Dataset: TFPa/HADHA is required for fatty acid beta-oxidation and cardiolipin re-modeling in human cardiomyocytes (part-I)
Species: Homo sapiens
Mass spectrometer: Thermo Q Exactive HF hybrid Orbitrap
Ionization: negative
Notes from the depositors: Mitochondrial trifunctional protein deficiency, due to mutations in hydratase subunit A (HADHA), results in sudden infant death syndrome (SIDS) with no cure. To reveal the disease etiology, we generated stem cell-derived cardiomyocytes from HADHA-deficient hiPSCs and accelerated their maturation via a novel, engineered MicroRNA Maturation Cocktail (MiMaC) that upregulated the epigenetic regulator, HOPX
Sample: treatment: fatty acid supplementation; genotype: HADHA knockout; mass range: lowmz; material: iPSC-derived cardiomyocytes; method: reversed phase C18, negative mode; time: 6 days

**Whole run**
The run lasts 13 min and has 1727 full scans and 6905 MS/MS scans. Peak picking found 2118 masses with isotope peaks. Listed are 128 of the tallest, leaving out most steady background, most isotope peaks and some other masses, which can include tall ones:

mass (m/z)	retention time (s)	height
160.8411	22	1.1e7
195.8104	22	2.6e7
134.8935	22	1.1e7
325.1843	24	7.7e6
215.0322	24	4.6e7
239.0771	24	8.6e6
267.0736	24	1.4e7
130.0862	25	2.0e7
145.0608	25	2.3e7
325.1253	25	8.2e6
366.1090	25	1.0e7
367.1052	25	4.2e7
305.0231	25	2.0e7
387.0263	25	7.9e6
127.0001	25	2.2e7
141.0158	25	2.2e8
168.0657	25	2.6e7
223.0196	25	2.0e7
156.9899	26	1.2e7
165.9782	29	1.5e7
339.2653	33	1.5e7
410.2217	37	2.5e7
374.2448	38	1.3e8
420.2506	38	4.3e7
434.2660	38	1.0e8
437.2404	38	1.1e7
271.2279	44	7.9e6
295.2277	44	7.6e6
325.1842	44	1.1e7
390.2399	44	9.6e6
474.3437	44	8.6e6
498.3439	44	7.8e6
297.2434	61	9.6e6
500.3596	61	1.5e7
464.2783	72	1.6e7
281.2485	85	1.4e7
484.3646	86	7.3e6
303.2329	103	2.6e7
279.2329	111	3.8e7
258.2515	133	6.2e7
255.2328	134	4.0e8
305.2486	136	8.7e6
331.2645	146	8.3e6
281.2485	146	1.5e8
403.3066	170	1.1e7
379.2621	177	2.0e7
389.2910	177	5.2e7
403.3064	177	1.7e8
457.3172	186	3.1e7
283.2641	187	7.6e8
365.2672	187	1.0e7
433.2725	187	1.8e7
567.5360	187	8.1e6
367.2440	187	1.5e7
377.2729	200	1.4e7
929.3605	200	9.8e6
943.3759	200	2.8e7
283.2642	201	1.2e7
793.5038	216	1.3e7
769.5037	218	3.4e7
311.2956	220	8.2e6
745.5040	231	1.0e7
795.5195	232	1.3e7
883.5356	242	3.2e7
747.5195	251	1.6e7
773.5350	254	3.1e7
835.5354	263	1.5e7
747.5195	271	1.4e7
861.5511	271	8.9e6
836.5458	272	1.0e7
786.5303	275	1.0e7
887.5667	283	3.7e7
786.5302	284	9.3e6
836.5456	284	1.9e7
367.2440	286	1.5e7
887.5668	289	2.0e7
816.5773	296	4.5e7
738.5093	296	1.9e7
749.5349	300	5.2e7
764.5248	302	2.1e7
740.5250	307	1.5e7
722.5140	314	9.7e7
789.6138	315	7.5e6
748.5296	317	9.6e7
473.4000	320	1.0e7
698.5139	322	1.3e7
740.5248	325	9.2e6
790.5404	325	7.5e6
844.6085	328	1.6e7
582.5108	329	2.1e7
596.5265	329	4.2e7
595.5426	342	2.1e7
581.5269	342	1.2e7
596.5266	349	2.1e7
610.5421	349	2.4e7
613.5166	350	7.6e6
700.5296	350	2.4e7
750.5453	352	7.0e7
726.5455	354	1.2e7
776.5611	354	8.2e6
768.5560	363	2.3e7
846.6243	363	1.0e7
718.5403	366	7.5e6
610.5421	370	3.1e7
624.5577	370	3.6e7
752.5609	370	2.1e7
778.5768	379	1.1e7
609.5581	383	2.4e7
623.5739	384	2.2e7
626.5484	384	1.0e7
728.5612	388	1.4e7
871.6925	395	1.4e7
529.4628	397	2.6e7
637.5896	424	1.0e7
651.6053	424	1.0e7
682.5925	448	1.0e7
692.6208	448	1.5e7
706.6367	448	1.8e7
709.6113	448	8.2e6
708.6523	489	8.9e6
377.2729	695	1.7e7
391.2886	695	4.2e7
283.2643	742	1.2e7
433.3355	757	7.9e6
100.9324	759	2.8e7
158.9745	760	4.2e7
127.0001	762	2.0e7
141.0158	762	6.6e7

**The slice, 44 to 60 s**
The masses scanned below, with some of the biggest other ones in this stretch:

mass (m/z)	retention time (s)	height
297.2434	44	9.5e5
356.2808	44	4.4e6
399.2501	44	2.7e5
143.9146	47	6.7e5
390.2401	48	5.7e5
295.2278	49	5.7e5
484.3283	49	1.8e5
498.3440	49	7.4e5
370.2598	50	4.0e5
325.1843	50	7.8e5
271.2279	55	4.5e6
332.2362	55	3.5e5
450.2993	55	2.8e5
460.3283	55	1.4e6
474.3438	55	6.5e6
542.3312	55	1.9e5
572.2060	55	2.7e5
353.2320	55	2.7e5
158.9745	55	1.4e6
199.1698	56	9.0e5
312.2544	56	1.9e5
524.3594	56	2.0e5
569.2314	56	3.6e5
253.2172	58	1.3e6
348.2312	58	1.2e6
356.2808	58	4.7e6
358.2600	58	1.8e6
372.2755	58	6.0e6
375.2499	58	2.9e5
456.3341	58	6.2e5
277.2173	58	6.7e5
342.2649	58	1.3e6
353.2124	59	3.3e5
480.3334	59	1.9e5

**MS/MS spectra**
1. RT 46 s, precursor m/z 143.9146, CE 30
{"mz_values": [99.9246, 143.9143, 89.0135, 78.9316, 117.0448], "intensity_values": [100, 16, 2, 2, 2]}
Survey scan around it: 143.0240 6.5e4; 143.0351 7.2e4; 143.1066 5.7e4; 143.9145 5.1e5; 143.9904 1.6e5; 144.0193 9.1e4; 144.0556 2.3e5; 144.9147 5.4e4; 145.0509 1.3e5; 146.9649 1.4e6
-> Likely inorganic or metal-containing ion. Estimated probability 0.65. The spectrum may be mixed.

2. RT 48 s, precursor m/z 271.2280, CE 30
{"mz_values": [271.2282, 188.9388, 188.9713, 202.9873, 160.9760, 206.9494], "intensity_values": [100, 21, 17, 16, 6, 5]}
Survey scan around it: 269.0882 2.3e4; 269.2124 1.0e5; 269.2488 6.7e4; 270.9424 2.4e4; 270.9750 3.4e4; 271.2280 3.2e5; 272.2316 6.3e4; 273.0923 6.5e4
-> Likely inorganic or metal-containing ion. Estimated probability 0.80.

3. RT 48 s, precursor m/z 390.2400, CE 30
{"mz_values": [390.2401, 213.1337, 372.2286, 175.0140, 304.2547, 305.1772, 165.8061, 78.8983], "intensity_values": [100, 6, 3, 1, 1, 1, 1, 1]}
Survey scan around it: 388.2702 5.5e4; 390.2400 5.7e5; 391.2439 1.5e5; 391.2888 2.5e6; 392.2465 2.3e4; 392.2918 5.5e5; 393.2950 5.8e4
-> Tentative composition C21H32N3O4-. This scan alone may not settle the call.

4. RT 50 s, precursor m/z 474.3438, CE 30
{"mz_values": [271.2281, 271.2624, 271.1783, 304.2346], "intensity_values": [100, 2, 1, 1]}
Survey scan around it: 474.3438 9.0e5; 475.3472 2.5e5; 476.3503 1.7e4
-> Tentatively the lipid CAR 16:0;O (C23H45NO5, [M+CH3COO]-). Estimated probability 0.53.
Fragment ions: 271.2281 = C16H31O3-

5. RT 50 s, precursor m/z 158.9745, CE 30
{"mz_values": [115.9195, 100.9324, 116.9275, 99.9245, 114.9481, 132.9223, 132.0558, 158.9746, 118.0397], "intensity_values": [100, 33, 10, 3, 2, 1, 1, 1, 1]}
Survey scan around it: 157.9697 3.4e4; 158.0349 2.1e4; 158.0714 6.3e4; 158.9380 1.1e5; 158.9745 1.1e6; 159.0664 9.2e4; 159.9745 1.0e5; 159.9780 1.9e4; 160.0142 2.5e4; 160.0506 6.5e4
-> Likely inorganic or metal-containing ion. Estimated probability 0.80.

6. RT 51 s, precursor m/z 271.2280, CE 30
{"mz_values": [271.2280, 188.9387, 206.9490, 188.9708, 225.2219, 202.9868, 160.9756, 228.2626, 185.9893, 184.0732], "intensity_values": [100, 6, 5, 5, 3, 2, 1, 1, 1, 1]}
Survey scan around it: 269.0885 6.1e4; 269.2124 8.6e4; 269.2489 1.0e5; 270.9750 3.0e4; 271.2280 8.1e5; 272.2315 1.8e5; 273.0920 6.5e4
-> Elutes with scan 4, which has this ion among its fragments, so it may be a piece broken off in the ion source. Without that clue: Tentative composition C16H31O3-. May be an in-source fragment.

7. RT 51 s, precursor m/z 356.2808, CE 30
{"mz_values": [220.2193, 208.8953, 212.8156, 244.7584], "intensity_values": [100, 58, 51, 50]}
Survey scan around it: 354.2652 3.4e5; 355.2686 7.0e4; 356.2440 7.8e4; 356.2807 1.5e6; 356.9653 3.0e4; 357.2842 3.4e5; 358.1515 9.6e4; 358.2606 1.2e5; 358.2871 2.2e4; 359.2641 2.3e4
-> Tentative composition C20H38NO4-. Another ion of the same compound would help confirm this. Much of the strong signal is not assigned to this ion.

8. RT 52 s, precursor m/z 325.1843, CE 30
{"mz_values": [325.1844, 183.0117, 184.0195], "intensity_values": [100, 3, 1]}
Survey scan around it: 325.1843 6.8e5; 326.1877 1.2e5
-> C18H29O3S-; most likely C18H30O3S as [M-H]-. No structure assigned. Estimated probability 0.99. Class: Benzene and substituted derivatives.
Candidates for C18H30O3S [M-H]-, with the chance of each: 4-dodecan-3-ylbenzenesulfonic acid, CCCCCCCCCC(CC)c1ccc(S(=O)(=O)O)cc1 (9%); 4-dodecan-6-ylbenzenesulfonic acid, CCCCCCC(CCCCC)c1ccc(S(=O)(=O)O)cc1 (9%); 4-dodecan-2-ylbenzenesulfonic acid, CCCCCCCCCCC(C)c1ccc(S(=O)(=O)O)cc1 (6%); Dodecylbenzenesulfonic acid, CCCCCCCCCCCCc1ccc(S(=O)(=O)O)cc1 (5%); none of these (71%)
Fragment ions: 183.0117 = C8H7O3S- (loss of C10H22); 184.0195 = C8H8O3S-•; 325.1844 = C18H29O3S- (precursor)

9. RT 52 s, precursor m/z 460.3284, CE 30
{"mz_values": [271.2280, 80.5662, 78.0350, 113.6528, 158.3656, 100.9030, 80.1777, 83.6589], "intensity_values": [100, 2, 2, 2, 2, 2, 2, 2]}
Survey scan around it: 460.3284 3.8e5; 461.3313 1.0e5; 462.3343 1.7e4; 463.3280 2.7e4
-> Appears at about the same time as scan 4, and the two masses fit one molecule, C23H45NO5, as [M+CH3COO]- there and [M+HCOO]- here. Probably CAR 16:0;O, C23H45NO5, as [M+HCOO]-. Estimated probability 0.78.
Fragment ions: 271.2280 = C16H31O3- (loss of C8H15NO4)

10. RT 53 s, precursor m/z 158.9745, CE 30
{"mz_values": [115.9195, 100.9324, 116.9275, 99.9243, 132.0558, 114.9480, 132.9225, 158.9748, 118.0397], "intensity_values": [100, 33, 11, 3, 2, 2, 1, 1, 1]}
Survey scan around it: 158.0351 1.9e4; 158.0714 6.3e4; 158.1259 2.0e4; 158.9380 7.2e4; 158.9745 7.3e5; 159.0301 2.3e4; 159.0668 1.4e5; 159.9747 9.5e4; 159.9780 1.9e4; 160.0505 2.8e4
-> Likely inorganic or metal-containing ion. Estimated probability 0.80.

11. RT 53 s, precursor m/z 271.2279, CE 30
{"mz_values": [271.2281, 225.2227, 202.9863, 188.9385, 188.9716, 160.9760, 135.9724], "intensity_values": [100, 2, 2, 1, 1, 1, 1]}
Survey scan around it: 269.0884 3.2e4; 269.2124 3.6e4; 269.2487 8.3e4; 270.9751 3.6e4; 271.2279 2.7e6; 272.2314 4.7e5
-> Comes out with scan 4, which has this ion among its fragments, so it may be a piece broken off in the ion source. From this scan alone: Tentative composition C16H31O3-. May be an in-source fragment.

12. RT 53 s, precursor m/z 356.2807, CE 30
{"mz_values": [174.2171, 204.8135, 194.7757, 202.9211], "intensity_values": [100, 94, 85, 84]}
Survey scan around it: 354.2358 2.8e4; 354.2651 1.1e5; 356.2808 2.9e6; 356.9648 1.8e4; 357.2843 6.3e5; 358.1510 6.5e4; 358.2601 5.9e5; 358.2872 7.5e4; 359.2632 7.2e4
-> Tentative composition C20H38NO4-. Another ion of the same compound would help confirm this. Much of the strong signal is not assigned to this ion.

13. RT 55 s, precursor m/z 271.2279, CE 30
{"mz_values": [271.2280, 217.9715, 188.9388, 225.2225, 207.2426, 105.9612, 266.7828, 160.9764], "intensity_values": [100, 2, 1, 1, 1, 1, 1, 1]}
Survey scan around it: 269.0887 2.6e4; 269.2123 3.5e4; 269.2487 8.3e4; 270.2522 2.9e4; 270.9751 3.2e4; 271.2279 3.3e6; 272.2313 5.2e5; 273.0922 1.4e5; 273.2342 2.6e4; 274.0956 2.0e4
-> Appears at about the same time as scan 4, whose fragments include this mass, so it may be a piece formed before the scan. Without that clue: Ion formula C16H31O3-; adduct and structure open. This scan alone may not settle the call.

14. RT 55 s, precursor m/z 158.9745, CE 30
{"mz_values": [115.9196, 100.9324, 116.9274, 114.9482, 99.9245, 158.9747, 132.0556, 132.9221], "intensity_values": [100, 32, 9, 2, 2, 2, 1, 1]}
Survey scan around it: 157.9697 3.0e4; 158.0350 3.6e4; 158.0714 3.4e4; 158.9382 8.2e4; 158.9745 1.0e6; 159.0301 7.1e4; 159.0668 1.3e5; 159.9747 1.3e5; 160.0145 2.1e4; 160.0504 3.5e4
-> Likely inorganic or metal-containing ion. Estimated probability 0.80.

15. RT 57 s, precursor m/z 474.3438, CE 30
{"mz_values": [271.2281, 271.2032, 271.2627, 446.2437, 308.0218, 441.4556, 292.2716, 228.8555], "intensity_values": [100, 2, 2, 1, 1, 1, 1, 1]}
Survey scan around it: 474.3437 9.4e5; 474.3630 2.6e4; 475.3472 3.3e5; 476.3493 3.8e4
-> Elutes with scan 9, and together they fit one molecule, C23H45NO5, as [M+HCOO]- there and [M+CH3COO]- here. So this ion is probably C25H48NO7-.
Fragment ions: 271.2281 = C16H31O3-

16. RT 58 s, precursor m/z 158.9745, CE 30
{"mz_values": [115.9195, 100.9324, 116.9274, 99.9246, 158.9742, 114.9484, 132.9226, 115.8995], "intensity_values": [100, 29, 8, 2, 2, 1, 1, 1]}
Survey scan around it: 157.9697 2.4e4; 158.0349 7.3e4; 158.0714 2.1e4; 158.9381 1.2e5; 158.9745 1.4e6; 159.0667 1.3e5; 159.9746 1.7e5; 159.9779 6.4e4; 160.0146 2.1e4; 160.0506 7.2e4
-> Likely inorganic or metal-containing ion. Estimated probability 0.80.

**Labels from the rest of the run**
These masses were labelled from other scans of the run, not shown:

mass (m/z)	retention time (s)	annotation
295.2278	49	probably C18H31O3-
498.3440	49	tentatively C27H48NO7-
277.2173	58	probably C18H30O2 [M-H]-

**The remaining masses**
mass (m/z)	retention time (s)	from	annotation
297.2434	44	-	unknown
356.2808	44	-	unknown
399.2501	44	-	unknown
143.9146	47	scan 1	probably an inorganic or metal-containing ion
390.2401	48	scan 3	tentatively C21H32N3O4-
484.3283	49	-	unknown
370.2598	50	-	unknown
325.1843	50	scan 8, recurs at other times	probably C18H30O3S [M-H]- (perhaps background, or a peak's tail)
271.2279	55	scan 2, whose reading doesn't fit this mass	unknown
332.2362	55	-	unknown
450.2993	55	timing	probably [M+Cl]- of the molecule that gives 460.3283 (likely CAR 16:0;O)
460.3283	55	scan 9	likely CAR 16:0;O, C23H45NO5 [M+HCOO]-
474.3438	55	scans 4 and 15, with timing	probably [M+CH3COO]- of the molecule that gives 460.3283 (likely CAR 16:0;O)
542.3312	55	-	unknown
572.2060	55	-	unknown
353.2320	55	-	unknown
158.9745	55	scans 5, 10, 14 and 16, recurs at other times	probably an inorganic or metal-containing ion (perhaps background, or a peak's tail)
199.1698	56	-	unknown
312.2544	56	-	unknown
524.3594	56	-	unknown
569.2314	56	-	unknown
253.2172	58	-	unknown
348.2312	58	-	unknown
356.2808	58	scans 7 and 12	tentatively C20H38NO4- (the spectrum may be mixed)
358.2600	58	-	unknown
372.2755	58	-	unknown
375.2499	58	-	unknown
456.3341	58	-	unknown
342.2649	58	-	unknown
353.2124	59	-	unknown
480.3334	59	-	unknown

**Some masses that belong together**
- At 55 s, 3 masses probably come from one molecule, likely CAR 16:0;O (C23H45NO5): 460.3283 [M+HCOO]-, 474.3438 [M+CH3COO]- and 450.2993 [M+Cl]-.